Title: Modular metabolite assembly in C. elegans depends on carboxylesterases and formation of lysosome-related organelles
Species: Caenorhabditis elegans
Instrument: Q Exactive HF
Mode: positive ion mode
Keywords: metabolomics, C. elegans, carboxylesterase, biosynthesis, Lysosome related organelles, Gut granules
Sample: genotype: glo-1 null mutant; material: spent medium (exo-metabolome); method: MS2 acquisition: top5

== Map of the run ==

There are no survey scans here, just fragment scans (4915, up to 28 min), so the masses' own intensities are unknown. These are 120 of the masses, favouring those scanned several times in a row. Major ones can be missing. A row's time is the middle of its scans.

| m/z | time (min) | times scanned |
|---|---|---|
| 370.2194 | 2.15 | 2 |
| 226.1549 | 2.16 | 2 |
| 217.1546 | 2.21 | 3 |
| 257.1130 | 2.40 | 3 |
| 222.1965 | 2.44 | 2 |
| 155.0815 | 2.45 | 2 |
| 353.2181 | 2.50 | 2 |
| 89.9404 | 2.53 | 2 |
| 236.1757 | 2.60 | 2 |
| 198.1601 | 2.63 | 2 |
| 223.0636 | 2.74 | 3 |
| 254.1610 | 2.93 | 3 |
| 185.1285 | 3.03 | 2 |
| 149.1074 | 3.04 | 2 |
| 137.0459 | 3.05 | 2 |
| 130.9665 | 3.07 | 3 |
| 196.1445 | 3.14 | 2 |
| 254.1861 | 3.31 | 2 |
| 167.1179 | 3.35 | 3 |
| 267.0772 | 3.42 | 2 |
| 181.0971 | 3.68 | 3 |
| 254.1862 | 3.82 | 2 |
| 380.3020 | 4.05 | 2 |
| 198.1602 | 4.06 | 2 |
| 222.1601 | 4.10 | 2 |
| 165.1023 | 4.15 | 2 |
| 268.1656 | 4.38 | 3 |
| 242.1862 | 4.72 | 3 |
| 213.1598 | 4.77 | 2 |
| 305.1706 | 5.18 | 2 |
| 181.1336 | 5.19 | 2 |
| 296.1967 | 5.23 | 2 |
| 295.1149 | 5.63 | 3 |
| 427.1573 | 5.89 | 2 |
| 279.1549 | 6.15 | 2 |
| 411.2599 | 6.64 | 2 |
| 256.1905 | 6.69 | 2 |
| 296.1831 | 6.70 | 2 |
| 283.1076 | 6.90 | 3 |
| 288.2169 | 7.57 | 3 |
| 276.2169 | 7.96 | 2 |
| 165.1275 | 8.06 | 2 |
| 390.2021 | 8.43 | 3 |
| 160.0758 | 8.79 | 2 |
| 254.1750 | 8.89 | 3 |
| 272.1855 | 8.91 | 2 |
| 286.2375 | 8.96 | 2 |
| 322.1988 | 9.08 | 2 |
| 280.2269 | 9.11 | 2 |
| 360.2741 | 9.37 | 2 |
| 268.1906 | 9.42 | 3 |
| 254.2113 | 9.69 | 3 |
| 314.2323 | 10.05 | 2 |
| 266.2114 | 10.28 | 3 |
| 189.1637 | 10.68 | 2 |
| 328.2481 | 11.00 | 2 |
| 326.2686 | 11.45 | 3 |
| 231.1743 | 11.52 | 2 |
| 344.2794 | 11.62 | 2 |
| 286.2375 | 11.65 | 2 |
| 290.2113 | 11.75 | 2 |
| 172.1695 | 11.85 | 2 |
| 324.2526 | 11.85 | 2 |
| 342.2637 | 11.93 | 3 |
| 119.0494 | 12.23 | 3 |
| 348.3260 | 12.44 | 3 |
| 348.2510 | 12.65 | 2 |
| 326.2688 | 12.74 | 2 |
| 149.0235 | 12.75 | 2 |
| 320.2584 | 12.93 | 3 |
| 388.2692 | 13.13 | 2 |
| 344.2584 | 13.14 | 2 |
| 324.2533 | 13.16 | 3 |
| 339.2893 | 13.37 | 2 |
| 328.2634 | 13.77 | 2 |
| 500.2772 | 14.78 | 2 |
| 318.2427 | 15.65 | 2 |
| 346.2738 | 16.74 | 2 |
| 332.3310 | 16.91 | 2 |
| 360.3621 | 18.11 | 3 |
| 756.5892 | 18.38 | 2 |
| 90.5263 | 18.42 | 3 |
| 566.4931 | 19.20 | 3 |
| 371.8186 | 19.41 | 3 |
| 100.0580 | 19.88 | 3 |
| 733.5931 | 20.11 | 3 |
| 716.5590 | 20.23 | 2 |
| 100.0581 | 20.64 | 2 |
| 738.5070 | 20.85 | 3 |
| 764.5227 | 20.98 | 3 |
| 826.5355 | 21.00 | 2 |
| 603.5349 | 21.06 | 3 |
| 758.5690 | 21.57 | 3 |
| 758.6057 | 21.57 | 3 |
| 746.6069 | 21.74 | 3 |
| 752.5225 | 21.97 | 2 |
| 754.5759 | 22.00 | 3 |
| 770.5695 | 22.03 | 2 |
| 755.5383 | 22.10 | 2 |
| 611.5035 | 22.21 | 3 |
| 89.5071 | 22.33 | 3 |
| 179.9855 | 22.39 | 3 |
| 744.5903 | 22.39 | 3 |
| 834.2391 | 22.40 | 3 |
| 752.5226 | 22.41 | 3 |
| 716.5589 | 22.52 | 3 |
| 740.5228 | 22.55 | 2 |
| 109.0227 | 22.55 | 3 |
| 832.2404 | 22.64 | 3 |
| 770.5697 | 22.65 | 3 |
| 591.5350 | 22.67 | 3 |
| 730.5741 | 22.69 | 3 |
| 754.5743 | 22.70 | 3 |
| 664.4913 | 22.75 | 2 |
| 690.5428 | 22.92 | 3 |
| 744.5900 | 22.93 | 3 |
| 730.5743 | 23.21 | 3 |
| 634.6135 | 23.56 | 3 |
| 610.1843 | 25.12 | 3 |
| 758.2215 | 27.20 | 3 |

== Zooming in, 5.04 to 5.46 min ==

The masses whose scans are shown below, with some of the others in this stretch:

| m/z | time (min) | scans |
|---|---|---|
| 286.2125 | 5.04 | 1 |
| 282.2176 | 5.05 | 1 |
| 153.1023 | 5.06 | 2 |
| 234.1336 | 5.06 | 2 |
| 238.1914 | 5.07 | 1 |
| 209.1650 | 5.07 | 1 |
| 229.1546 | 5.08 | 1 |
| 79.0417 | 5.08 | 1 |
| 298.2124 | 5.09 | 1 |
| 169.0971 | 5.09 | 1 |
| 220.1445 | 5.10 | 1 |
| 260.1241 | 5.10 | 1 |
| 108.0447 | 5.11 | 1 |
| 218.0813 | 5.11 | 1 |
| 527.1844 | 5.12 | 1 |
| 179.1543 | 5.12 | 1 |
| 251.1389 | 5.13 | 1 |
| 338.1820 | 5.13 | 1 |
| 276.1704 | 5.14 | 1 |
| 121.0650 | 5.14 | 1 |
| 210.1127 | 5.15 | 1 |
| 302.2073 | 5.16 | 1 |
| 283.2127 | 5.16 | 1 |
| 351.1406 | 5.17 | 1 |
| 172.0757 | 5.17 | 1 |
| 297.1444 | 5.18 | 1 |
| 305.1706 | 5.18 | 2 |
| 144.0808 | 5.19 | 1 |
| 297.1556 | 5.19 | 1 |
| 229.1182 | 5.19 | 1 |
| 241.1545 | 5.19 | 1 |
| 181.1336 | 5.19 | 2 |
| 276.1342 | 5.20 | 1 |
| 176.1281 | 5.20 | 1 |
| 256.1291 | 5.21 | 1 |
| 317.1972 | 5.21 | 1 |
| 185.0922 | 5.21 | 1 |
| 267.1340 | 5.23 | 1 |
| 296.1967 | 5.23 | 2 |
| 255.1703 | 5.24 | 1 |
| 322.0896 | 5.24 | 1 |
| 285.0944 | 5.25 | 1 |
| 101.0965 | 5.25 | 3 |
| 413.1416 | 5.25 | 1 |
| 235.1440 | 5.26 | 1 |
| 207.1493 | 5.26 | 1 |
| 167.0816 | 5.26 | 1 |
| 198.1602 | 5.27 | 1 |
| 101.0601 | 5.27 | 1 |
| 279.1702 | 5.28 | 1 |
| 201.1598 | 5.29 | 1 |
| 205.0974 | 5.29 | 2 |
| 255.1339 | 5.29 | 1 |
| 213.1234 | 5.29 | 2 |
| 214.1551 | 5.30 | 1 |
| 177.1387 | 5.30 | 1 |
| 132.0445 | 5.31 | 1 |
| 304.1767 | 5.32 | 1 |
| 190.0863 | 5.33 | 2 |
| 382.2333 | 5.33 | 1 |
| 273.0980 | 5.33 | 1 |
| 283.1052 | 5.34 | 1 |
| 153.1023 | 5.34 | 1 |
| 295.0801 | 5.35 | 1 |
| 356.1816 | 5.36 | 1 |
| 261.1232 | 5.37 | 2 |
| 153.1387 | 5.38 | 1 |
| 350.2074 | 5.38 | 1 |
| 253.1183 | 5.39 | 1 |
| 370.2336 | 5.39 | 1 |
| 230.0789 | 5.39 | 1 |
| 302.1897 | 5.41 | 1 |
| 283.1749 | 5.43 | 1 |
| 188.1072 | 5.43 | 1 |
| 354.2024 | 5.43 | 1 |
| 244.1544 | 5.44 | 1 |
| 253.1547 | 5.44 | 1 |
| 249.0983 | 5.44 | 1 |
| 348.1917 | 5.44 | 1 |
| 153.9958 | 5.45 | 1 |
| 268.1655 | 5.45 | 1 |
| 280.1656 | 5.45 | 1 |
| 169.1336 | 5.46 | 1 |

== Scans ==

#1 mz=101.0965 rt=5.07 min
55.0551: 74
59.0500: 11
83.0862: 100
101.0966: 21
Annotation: Likely formula C6H12O ([M+H]+, ion C6H13O+). (p = 0.74).
Peak formulas, by exact mass:
- 101.0966 = C6H13O+ (precursor)
- 83.0862 = C6H11+ (loss of H2O)
- 59.0500 = C3H7O+ (loss of C3H6)
- 55.0551 = C4H7+ (loss of C2H6O)

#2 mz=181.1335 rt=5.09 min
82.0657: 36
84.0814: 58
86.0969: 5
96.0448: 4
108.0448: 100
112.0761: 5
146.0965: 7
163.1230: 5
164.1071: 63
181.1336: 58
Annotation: The ion is C10H17N2O+. (p = 0.98).
Peak formulas, by exact mass:
- 181.1336 = C10H17N2O+ (precursor)
- 164.1071 = C10H14NO+ (loss of NH3)
- 163.1230 = C10H15N2+ (loss of H2O)
- 146.0965 = C10H12N+ (loss of H2O + NH3)
- 112.0761 = C6H10NO+ (loss of C4H7N)
- 108.0448 = C6H6NO+ (loss of C4H11N)
- 96.0448 = C5H6NO+ (loss of C5H11N)
- 86.0969 = C5H12N+ (loss of C5H5NO)
- 84.0814 = C5H10N+ (loss of C5H7NO)
- 82.0657 = C5H8N+ (loss of C5H9NO)

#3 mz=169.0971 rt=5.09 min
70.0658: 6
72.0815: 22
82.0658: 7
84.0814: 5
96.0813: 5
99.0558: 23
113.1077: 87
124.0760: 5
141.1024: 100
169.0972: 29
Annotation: The ion is C8H13N2O2+. (p = 1.00).
Peak formulas, by exact mass:
- 169.0972 = C8H13N2O2+ (precursor)
- 141.1024 = C7H13N2O+ (loss of CO)
- 124.0760 = C7H10NO+ (loss of CH3NO)
- 113.1077 = C6H13N2+ (loss of C2O2)
- 99.0558 = C4H7N2O+ (loss of C4H6O)
- 96.0813 = C6H10N+ (loss of C2H3NO2)
- 84.0814 = C5H10N+ (loss of C3H3NO2)
- 82.0658 = C5H8N+ (loss of C3H5NO2)
- 72.0815 = C4H10N+ (loss of C4H3NO2)
- 70.0658 = C4H8N+ (loss of C4H5NO2)

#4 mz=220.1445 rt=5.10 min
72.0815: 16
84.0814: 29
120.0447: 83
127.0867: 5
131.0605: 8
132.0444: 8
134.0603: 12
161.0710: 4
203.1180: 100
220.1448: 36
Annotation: Likely formula C12H17N3O ([M+H]+, ion C12H18N3O+). (p = 0.96).
Peak formulas, by exact mass:
- 220.1448 = C12H18N3O+ (precursor)
- 203.1180 = C12H15N2O+ (loss of NH3)
- 161.0710 = C9H9N2O+ (loss of C3H9N)
- 134.0603 = C8H8NO+ (loss of C4H10N2)
- 132.0444 = C8H6NO+ (loss of C4H12N2)
- 131.0605 = C8H7N2+ (loss of C4H11NO)
- 127.0867 = C6H11N2O+ (loss of C6H7N)
- 120.0447 = C7H6NO+
- 84.0814 = C5H10N+
- 72.0815 = C4H10N+

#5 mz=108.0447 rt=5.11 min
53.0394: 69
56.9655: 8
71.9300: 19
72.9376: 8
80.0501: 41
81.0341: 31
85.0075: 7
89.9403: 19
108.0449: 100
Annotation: The ion is C6H6NO+. (p = 1.00).
Peak formulas, by exact mass:
- 108.0449 = C6H6NO+ (precursor)
- 81.0341 = C5H5O+ (loss of HCN)
- 80.0501 = C5H6N+ (loss of CO)
- 53.0394 = C4H5+ (loss of C2HNO)

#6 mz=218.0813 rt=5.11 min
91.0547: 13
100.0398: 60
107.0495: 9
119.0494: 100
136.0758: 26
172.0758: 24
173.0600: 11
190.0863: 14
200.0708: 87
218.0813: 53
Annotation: The ion is C12H12NO3+. (p = 1.00).
Peak formulas, by exact mass:
- 218.0813 = C12H12NO3+ (precursor)
- 200.0708 = C12H10NO2+ (loss of H2O)
- 190.0863 = C11H12NO2+ (loss of CO)
- 173.0600 = C11H9O2+ (loss of CH3NO)
- 172.0758 = C11H10NO+ (loss of CH2O2)
- 136.0758 = C8H10NO+ (loss of C4H2O2)
- 119.0494 = C8H7O+ (loss of C4H5NO2)
- 107.0495 = C7H7O+
- 100.0398 = C4H6NO2+
- 91.0547 = C7H7+
Ranked candidates for C12H13NO4 [M+H-H2O]+:
- O=C1CCC(=O)N1CC(O)c1ccc(O)cc1 (in silico): 0.08
- O=C(O)CCC(=O)NC=Cc1ccc(O)cc1 (in silico): 0.06
- not listed: 0.86

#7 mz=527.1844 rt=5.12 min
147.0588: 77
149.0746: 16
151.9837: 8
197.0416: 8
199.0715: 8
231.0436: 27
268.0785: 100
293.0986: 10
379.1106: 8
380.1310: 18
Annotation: Likely formula C19H34N4O9S2 ([M+H]+, ion C19H35N4O9S2+). (p = 0.93). Likely class: Carboxylic acids and derivatives.
Peak formulas, by exact mass:
- 379.1106 = C12H27O9S2+
- 293.0986 = C10H17N2O8+
- 268.0785 = C7H14N3O8+
- 199.0715 = C8H11N2O4+
- 149.0746 = C5H13N2OS+
- 147.0588 = C5H11N2OS+
Ranked candidates for C19H34N4O9S2 [M+H]+:
- CC(C)(CO)C(O)C(=O)NCCC(=O)NCCSSCC(NC(=O)CCC(N)C(=O)O)C(=O)O (in silico): 0.21
- not listed: 0.79

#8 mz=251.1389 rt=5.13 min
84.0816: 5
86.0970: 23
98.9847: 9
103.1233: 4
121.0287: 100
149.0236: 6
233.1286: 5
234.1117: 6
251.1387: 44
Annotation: The ion is C13H19N2O3+. Another ion of the same compound would help confirm this. (p = 0.96).
Peak formulas, by exact mass:
- 251.1387 = C13H19N2O3+ (precursor)
- 233.1286 = C13H17N2O2+ (loss of H2O)
- 149.0236 = C8H5O3+
- 121.0287 = C7H5O2+
- 103.1233 = C5H15N2+
- 86.0970 = C5H12N+
- 84.0816 = C5H10N+

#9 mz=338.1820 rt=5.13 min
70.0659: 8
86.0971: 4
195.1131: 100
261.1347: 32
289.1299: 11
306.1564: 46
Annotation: The ion is C15H24N5O4+. Another ion of the same compound would help confirm this. (p = 0.93).
Peak formulas, by exact mass:
- 306.1564 = C14H20N5O3+ (loss of CH4O)
- 289.1299 = C14H17N4O3+
- 195.1131 = C10H15N2O2+
- 86.0971 = C5H12N+
- 70.0659 = C4H8N+

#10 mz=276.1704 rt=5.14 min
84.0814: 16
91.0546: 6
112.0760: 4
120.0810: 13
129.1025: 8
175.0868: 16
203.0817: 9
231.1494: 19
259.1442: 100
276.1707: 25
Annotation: The ion is C15H22N3O2+. (p = 1.00). Likely class: Carboxylic acids and derivatives.
Peak formulas, by exact mass:
- 276.1707 = C15H22N3O2+ (precursor)
- 259.1442 = C15H19N2O2+ (loss of NH3)
- 231.1494 = C14H19N2O+ (loss of CH3NO)
- 203.0817 = C11H11N2O2+ (loss of C4H11N)
- 175.0868 = C10H11N2O+
- 129.1025 = C6H13N2O+
- 120.0810 = C8H10N+
- 112.0760 = C6H10NO+
- 91.0546 = C7H7+
- 84.0814 = C5H10N+
Ranked candidates for C15H21N3O2 [M+H]+:
- 3-(4-aminobutyl)-6-benzylpiperazine-2,5-dione, NCCCCC1NC(=O)C(Cc2ccccc2)NC1=O: 0.41
- not listed: 0.59

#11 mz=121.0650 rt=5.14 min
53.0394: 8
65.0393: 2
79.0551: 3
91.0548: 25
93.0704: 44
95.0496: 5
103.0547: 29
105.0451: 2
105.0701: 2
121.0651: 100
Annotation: The ion is C8H9O+. (p = 1.00). Likely class: Benzene and substituted derivatives.
Peak formulas, by exact mass:
- 121.0651 = C8H9O+ (precursor)
- 103.0547 = C8H7+ (loss of H2O)
- 95.0496 = C6H7O+ (loss of C2H2)
- 93.0704 = C7H9+ (loss of CO)
- 91.0548 = C7H7+ (loss of CH2O)
- 79.0551 = C6H7+ (loss of C2H2O)
- 65.0393 = C5H5+ (loss of C3H4O)
- 53.0394 = C4H5+ (loss of C4H4O)

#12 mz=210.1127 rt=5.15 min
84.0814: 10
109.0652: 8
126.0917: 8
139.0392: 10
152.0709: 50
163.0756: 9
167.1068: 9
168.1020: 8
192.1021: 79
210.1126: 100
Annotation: Likely formula C11H15NO3 ([M+H]+, ion C11H16NO3+). (p = 0.93). Likely class: Pyrans.
Peak formulas, by exact mass:
- 210.1126 = C11H16NO3+ (precursor)
- 192.1021 = C11H14NO2+ (loss of H2O)
- 168.1020 = C9H14NO2+ (loss of C2H2O)
- 167.1068 = C10H15O2+ (loss of HNCO)
- 163.0756 = C10H11O2+ (loss of CH5NO)
- 152.0709 = C8H10NO2+ (loss of C3H6O)
- 139.0392 = C7H7O3+ (loss of C4H9N)
- 126.0917 = C7H12NO+ (loss of C4H4O2)
- 109.0652 = C7H9O+
- 84.0814 = C5H10N+

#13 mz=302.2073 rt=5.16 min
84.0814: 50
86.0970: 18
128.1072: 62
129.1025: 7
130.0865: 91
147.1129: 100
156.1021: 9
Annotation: Likely formula C14H27N3O4 ([M+H]+, ion C14H28N3O4+). (p = 0.96).
Peak formulas, by exact mass:
- 156.1021 = C8H14NO2+
- 147.1129 = C6H15N2O2+
- 130.0865 = C6H12NO2+
- 129.1025 = C6H13N2O+
- 128.1072 = C7H14NO+
- 86.0970 = C5H12N+
- 84.0814 = C5H10N+
Ranked candidates for C14H27N3O4 [M+H]+:
- CC(=O)NC(CC(C)C)C(=O)NC(CCCCN)C(=O)O: 0.08
- CCC(C)C(NC(C)=O)C(=O)NC(CCCCN)C(=O)O (in silico): 0.04
- not listed: 0.88

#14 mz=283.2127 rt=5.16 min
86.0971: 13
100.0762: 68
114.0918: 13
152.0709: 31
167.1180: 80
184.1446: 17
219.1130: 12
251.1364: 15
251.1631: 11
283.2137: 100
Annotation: Likely formula C14H26N4O2 ([M+H]+, ion C14H27N4O2+). (p = 0.77).
Peak formulas, by exact mass:
- 283.2137 = C14H27N4O2+ (precursor)
- 251.1631 = C13H21N3O2+•
- 184.1446 = C9H18N3O+ (loss of C5H9NO)
- 167.1180 = C9H15N2O+
- 152.0709 = C8H10NO2+
- 114.0918 = C6H12NO+
- 100.0762 = C5H10NO+
- 86.0971 = C5H12N+

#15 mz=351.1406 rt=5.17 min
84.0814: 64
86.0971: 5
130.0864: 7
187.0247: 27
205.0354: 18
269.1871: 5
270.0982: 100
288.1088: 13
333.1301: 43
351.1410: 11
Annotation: Likely formula C14H26N2O4S2 ([M+H]+, ion C14H27N2O4S2+).

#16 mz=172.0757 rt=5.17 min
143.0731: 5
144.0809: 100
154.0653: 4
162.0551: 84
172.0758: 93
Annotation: The ion is C11H10NO+. (p = 1.00).
Peak formulas, by exact mass:
- 172.0758 = C11H10NO+ (precursor)
- 154.0653 = C11H8N+ (loss of H2O)
- 144.0809 = C10H10N+ (loss of CO)
Ranked candidates for C11H9NO [M+H]+:
- 2-(1H-indol-3-yl)prop-2-enal, C=C(C=O)c1c[nH]c2ccccc12: 0.22
- not listed: 0.78

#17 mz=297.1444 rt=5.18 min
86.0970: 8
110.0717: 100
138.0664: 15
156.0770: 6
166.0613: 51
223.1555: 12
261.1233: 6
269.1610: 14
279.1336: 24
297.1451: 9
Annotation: Best ion formula, uncertain: C14H21N2O5+. This scan alone may not settle the call.

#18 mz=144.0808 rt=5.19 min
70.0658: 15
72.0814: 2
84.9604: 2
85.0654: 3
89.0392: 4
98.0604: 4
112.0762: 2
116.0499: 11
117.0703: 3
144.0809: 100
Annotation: The ion is C10H10N+.

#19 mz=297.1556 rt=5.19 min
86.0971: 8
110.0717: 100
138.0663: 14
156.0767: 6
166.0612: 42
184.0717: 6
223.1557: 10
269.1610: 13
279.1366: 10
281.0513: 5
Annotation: Likely formula C13H20N4O4 ([M+H]+, ion C13H21N4O4+). (p = 0.98). Likely class: Carboxylic acids and derivatives.
Peak formulas, by exact mass:
- 269.1610 = C12H21N4O3+ (loss of CO)
- 223.1557 = C11H19N4O+ (loss of C2H2O3)
- 184.0717 = C7H10N3O3+
- 166.0612 = C7H8N3O2+
- 156.0767 = C6H10N3O2+
- 138.0663 = C6H8N3O+
- 110.0717 = C5H8N3+
- 86.0971 = C5H12N+
Ranked candidates for C13H20N4O4 [M+H]+:
- CCC(C)C(NC(=O)C(Cc1cnc[nH]1)NC=O)C(=O)O (in silico): 0.19
- CC(C)CC(NC(=O)C(Cc1cnc[nH]1)NC=O)C(=O)O (in silico): 0.03
- not listed: 0.78

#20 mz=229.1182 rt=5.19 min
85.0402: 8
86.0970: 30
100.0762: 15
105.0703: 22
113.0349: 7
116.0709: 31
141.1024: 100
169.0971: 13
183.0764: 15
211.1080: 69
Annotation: Likely formula C10H16N2O4 ([M+H]+, ion C10H17N2O4+). (p = 0.96). Likely class: Carboxylic acids and derivatives.
Peak formulas, by exact mass:
- 211.1080 = C10H15N2O3+ (loss of H2O)
- 183.0764 = C8H11N2O3+ (loss of C2H6O)
- 169.0971 = C8H13N2O2+ (loss of C2H4O2)
- 141.1024 = C7H13N2O+ (loss of C3H4O3)
- 116.0709 = C5H10NO2+
- 113.0349 = C4H5N2O2+
- 105.0703 = C8H9+
- 100.0762 = C5H10NO+
- 86.0970 = C5H12N+
- 85.0402 = C3H5N2O+
Ranked candidates for C10H16N2O4 [M+H]+:
- CC(C)CC1NC(=O)C(CC(=O)O)NC1=O: 0.23
- not listed: 0.77

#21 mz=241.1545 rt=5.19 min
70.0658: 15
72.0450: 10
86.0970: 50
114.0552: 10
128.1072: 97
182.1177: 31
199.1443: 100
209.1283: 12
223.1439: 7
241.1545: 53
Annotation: Likely formula C12H20N2O3 ([M+H]+, ion C12H21N2O3+). (p = 0.83).
Peak formulas, by exact mass:
- 241.1545 = C12H21N2O3+ (precursor)
- 199.1443 = C10H19N2O2+ (loss of C2H2O)
- 182.1177 = C10H16NO2+ (loss of C2H5NO)
- 128.1072 = C7H14NO+
- 114.0552 = C5H8NO2+
- 86.0970 = C5H12N+
- 72.0450 = C3H6NO+
- 70.0658 = C4H8N+

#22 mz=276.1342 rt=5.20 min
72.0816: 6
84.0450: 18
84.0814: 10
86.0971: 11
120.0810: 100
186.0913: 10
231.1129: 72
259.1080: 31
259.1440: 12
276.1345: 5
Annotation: The ion is C14H18N3O3+. (p = 1.00). Likely class: Carboxylic acids and derivatives.
Peak formulas, by exact mass:
- 276.1345 = C14H18N3O3+ (precursor)
- 259.1080 = C14H15N2O3+ (loss of NH3)
- 231.1129 = C13H15N2O2+ (loss of CH3NO)
- 186.0913 = C12H12NO+ (loss of C2H6N2O2)
- 120.0810 = C8H10N+
- 86.0971 = C5H12N+
- 84.0814 = C5H10N+
- 84.0450 = C4H6NO+
- 72.0816 = C4H10N+

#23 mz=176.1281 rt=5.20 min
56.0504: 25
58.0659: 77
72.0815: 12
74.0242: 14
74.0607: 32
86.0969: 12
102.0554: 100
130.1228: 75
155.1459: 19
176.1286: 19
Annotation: Tentatively 2-amino-4-butoxybutanoic acid, CCCCOCCC(N)C(=O)O (C8H17NO3, [M+H]+). (p = 0.52). Likely class: Carboxylic acids and derivatives.
Peak formulas, by exact mass:
- 176.1286 = C8H18NO3+ (precursor)
- 130.1228 = C7H16NO+ (loss of CH2O2)
- 102.0554 = C4H8NO2+ (loss of C4H10O)
- 86.0969 = C5H12N+ (loss of C3H6O3)
- 74.0607 = C3H8NO+
- 74.0242 = C2H4NO2+
- 72.0815 = C4H10N+
- 58.0659 = C3H8N+
- 56.0504 = C3H6N+
Ranked candidates for C8H17NO3 [M+H]+:
- 2-amino-4-butoxybutanoic acid, CCCCOCCC(N)C(=O)O: 0.52
- not listed: 0.48

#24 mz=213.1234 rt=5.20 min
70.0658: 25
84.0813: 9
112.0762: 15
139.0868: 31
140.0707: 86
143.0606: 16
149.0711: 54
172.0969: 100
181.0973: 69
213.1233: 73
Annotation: The ion is C10H17N2O3+. (p = 0.99).
Peak formulas, by exact mass:
- 213.1233 = C10H17N2O3+ (precursor)
- 181.0973 = C9H13N2O2+ (loss of CH4O)
- 172.0969 = C8H14NO3+ (loss of C2H3N)
- 149.0711 = C8H9N2O+
- 143.0606 = C9H7N2+
- 140.0707 = C7H10NO2+ (loss of C3H7NO)
- 139.0868 = C7H11N2O+ (loss of C3H6O2)
- 112.0762 = C6H10NO+
- 84.0813 = C5H10N+
- 70.0658 = C4H8N+

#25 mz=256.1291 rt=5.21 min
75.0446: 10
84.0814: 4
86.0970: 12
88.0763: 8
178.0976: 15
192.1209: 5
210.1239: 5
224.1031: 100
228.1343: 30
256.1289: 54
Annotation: Likely formula C11H17N3O4 ([M+H]+, ion C11H18N3O4+). (p = 0.87).
Peak formulas, by exact mass:
- 256.1289 = C11H18N3O4+ (precursor)
- 228.1343 = C10H18N3O3+ (loss of CO)
- 224.1031 = C10H14N3O3+ (loss of CH4O)
- 210.1239 = C10H16N3O2+ (loss of CH2O2)
- 178.0976 = C9H12N3O+ (loss of C2H6O3)
- 88.0763 = C4H10NO+
- 86.0970 = C5H12N+
- 84.0814 = C5H10N+
- 75.0446 = C3H7O2+

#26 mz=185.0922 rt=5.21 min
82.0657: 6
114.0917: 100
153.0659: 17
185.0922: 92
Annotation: Likely formula C8H12N2O3 ([M+H]+, ion C8H13N2O3+). (p = 0.81).
Peak formulas, by exact mass:
- 185.0922 = C8H13N2O3+ (precursor)
- 153.0659 = C7H9N2O2+ (loss of CH4O)
- 114.0917 = C6H12NO+ (loss of C2HNO2)
- 82.0657 = C5H8N+

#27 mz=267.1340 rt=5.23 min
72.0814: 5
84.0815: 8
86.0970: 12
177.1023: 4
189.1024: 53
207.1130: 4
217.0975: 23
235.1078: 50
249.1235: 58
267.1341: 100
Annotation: Likely formula C13H18N2O4 ([M+H]+, ion C13H19N2O4+). (p = 0.86).
Peak formulas, by exact mass:
- 267.1341 = C13H19N2O4+ (precursor)
- 249.1235 = C13H17N2O3+ (loss of H2O)
- 235.1078 = C12H15N2O3+ (loss of CH4O)
- 217.0975 = C12H13N2O2+
- 207.1130 = C11H15N2O2+ (loss of C2H4O2)
- 189.1024 = C11H13N2O+ (loss of C2H6O3)
- 177.1023 = C10H13N2O+ (loss of C3H6O3)
- 86.0970 = C5H12N+
- 84.0815 = C5H10N+
- 72.0814 = C4H10N+

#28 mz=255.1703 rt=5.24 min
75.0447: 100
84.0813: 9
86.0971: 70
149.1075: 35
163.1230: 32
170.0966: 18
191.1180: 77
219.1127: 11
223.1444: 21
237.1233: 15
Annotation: The ion is C13H23N2O3+. (p = 0.96).
Peak formulas, by exact mass:
- 223.1444 = C12H19N2O2+ (loss of CH4O)
- 191.1180 = C11H15N2O+
- 170.0966 = C12H12N+
- 163.1230 = C10H15N2+ (loss of C3H8O3)
- 149.1075 = C9H13N2+
- 86.0971 = C5H12N+
- 84.0813 = C5H10N+
- 75.0447 = C3H7O2+

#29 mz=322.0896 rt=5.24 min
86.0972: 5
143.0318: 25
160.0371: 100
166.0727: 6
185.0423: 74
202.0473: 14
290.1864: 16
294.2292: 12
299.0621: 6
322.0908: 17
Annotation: Likely formula C13H17NO7 ([M+Na]+, ion C13H17NNaO7+). (p = 0.96).
Peak formulas, by exact mass:
- 322.0908 = C13H17NNaO7+ (precursor)
- 202.0473 = C8H10O6+•
- 185.0423 = C6H10NaO5+
- 160.0371 = C7H7NNaO2+
- 143.0318 = C4H8NaO4+
- 86.0972 = C5H12N+
Ranked candidates for C13H17NO7 [M+Na]+:
- anthraniloyl-O-glucose, Nc1ccccc1C(=O)OC1OC(CO)C(O)C(O)C1O: 0.26
- O=C(O)c1ccccc1NC1OC(CO)C(O)C(O)C1O: 0.07
- not listed: 0.67

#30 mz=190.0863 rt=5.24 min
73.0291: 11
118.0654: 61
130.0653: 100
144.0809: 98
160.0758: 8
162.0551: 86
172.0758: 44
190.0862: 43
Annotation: Likely formula C11H11NO2 ([M+H]+, ion C11H12NO2+). (p = 0.88). Likely class: Indoles and derivatives.
Peak formulas, by exact mass:
- 190.0862 = C11H12NO2+ (precursor)
- 172.0758 = C11H10NO+ (loss of H2O)
- 162.0551 = C9H8NO2+ (loss of C2H4)
- 160.0758 = C10H10NO+ (loss of CH2O)
- 144.0809 = C10H10N+ (loss of CH2O2)
- 130.0653 = C9H8N+ (loss of C2H4O2)
- 118.0654 = C8H8N+ (loss of C3H4O2)
- 73.0291 = C3H5O2+
Ranked candidates for C11H11NO2 [M+H]+:
- 2-hydroxy-3-(1H-indol-3-yl)propanal, O=CC(O)Cc1c[nH]c2ccccc12: 0.16
- 2-hydroxy-3-(1H-indol-2-yl)propanal, O=CC(O)Cc1cc2ccccc2[nH]1: 0.05
- not listed: 0.79

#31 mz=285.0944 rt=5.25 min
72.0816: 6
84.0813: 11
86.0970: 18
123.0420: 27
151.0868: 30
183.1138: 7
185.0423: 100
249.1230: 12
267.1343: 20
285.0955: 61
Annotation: Losses from the precursor: C6H10O5 to 123.0420. Formula candidates: C9H13N6O5+, score 0.62. The first would be C9H12N6O5 as [M+H]+. Under C9H13N6O5+: fragment formulas: 84.0813 C5H10N+, 72.0816 C4H10N+.

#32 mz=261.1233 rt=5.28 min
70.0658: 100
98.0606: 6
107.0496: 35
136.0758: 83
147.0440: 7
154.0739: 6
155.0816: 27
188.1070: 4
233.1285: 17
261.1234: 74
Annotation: Neutral formula C14H16N2O3 ([M+H]+); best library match cyclo(tyrosyl-prolyl), SMILES O=C1C(Cc2ccc(O)cc2)N=C(O)C2CCCN12.
Peak formulas, by exact mass:
- 261.1234 = C14H17N2O3+ (precursor)
- 233.1285 = C13H17N2O2+ (loss of CO)
- 188.1070 = C12H14NO+ (loss of C2H3NO2)
- 155.0816 = C7H11N2O2+
- 147.0440 = C9H7O2+
- 136.0758 = C8H10NO+ tyrosine immonium
- 107.0496 = C7H7O+ hydroxybenzyl
- 98.0606 = C5H8NO+
- 70.0658 = C4H8N+ pyrrolinium (proline/pyrrolidine immonium)

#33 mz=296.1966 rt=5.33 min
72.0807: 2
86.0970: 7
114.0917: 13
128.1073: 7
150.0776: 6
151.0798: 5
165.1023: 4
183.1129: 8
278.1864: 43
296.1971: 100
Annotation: Likely formula C15H25N3O3 ([M+H]+, ion C15H26N3O3+).

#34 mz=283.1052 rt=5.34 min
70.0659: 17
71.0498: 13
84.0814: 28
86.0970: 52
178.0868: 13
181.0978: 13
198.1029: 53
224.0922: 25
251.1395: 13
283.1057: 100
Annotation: Elutes with scan 32, and together they fit one molecule, C14H16N2O3, as [M+H]+ there and [M+Na]+ here. That would make the ion C14H16N2NaO3+.
Peak formulas, by exact mass:
- 283.1057 = C14H16N2NaO3+ (precursor)
- 224.0922 = C12H13N2NaO+•
- 198.1029 = C12H15NaO+•
- 181.0978 = C9H13N2O2+
- 178.0868 = C10H12NO2+
- 86.0970 = C5H12N+
- 84.0814 = C5H10N+
- 71.0498 = C4H7O+
- 70.0659 = C4H8N+

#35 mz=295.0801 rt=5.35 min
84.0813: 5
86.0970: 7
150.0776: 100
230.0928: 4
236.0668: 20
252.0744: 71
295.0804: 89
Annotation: Best ion formula, uncertain: C13H12N4NaO3+. Another ion of the same compound would help confirm this.

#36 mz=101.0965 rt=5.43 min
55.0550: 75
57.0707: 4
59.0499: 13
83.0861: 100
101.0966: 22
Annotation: Likely formula C6H12O ([M+H]+, ion C6H13O+). (p = 0.74).
Peak formulas, by exact mass:
- 101.0966 = C6H13O+ (precursor)
- 83.0861 = C6H11+ (loss of H2O)
- 59.0499 = C3H7O+ (loss of C3H6)
- 57.0707 = C4H9+ (loss of C2H4O)
- 55.0550 = C4H7+ (loss of C2H6O)

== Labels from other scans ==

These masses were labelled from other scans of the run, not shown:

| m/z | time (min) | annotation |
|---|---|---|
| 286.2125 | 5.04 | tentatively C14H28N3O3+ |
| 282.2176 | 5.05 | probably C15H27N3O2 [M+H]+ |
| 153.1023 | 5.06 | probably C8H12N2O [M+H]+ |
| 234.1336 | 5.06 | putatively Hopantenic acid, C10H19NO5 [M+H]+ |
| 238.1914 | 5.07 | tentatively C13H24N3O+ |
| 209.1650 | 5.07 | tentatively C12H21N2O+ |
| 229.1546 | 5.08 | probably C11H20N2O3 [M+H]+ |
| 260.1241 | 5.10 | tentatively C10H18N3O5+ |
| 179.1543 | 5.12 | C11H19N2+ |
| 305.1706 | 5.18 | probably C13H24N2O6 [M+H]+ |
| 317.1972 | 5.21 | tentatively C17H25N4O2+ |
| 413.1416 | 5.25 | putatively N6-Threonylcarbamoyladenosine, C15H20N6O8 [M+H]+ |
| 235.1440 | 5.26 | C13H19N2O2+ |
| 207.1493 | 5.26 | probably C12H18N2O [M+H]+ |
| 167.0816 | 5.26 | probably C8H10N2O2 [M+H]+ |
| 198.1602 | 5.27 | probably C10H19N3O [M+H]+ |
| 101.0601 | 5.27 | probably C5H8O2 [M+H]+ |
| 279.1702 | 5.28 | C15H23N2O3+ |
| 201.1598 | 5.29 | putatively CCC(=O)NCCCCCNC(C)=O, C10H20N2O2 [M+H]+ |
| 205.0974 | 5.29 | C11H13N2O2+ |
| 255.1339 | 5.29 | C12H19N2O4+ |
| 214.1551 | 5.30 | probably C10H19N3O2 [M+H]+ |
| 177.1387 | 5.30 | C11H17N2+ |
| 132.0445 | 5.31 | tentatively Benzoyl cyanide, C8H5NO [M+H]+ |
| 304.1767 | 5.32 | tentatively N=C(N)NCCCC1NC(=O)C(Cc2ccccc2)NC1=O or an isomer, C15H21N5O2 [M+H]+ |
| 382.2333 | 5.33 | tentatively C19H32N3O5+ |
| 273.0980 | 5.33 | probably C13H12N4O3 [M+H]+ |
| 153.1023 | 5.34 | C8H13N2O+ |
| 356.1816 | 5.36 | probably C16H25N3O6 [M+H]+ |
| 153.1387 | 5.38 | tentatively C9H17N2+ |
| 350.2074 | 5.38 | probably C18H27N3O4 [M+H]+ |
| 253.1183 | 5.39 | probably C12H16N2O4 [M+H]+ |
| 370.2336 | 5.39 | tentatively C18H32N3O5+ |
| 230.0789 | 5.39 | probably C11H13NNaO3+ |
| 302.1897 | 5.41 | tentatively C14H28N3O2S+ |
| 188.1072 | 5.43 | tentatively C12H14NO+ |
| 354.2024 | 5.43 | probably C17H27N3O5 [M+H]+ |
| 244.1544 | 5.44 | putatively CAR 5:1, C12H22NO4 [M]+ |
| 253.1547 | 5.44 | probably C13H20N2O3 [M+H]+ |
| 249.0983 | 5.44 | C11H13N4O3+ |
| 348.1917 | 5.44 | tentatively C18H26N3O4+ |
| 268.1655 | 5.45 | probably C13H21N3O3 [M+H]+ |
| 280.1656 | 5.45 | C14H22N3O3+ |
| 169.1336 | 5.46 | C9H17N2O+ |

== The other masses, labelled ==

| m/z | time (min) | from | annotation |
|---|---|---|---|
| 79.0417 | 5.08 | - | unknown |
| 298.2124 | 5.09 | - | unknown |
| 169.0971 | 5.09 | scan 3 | C8H13N2O2+ |
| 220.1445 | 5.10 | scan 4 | probably C12H17N3O [M+H]+ |
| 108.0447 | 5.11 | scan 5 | C6H6NO+ |
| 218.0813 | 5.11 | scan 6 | C12H12NO3+ |
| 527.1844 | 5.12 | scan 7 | probably C19H34N4O9S2 [M+H]+ |
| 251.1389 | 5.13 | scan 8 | probably C13H19N2O3+ |
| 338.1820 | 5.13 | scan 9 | probably C15H24N5O4+ |
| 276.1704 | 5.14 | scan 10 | C15H22N3O2+ |
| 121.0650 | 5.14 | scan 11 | C8H9O+ |
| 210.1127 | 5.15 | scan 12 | probably C11H15NO3 [M+H]+ |
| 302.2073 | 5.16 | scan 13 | probably C14H27N3O4 [M+H]+ |
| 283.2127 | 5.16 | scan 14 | probably C14H26N4O2 [M+H]+ |
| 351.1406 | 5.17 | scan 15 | probably C14H26N2O4S2 [M+H]+ |
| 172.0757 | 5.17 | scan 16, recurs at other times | C11H10NO+ (perhaps background, or a peak's tail) |
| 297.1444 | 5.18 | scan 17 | tentatively C14H21N2O5+ |
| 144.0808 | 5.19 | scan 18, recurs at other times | probably C10H10N+ (perhaps background, or a peak's tail) |
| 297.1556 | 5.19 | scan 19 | probably C13H20N4O4 [M+H]+ |
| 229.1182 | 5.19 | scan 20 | probably C10H16N2O4 [M+H]+ |
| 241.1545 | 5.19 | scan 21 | probably C12H20N2O3 [M+H]+ |
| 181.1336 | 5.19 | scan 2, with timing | probably [M+H-NH3]+ of the molecule that gives 198.1602 (C10H19N3O) |
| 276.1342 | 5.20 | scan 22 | C14H18N3O3+ |
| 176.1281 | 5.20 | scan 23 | tentatively 2-amino-4-butoxybutanoic acid, C8H17NO3 [M+H]+ |
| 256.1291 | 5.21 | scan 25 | probably C11H17N3O4 [M+H]+ |
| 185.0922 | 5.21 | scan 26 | probably C8H12N2O3 [M+H]+ |
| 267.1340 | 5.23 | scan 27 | probably C13H18N2O4 [M+H]+ |
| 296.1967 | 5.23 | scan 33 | probably C15H25N3O3 [M+H]+ |
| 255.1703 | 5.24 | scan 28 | C13H23N2O3+ |
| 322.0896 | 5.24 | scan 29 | probably C13H17NO7 [M+Na]+ |
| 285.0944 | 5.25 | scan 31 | unknown |
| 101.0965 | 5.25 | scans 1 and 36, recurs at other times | probably C6H12O [M+H]+ (perhaps background, or a peak's tail) |
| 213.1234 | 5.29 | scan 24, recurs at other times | C10H17N2O3+ (perhaps background, or a peak's tail) |
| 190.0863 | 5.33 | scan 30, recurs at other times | probably C11H11NO2 [M+H]+ (perhaps background, or a peak's tail) |
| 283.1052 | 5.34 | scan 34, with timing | probably [M+Na]+ of the molecule that gives 261.1232 (putatively cyclo(tyrosyl-prolyl)) |
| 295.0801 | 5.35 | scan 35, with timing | probably [M+Na]+ of the molecule that gives 273.0980 (C13H12N4O3) |
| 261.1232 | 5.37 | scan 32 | putatively cyclo(tyrosyl-prolyl), C14H16N2O3 [M+H]+ |
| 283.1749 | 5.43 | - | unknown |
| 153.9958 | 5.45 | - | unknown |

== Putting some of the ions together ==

- At 5.27 min, 2 masses probably come from one molecule, C10H19N3O: 198.1602 [M+H]+ and 181.1336 [M+H-NH3]+.
- At 5.33 min, 2 masses probably come from one molecule, C13H12N4O3: 273.0980 [M+H]+ and 295.0801 [M+Na]+.
- At 5.37 min, 2 masses probably come from one molecule, putatively cyclo(tyrosyl-prolyl) (C14H16N2O3): 261.1232 [M+H]+ and 283.1052 [M+Na]+.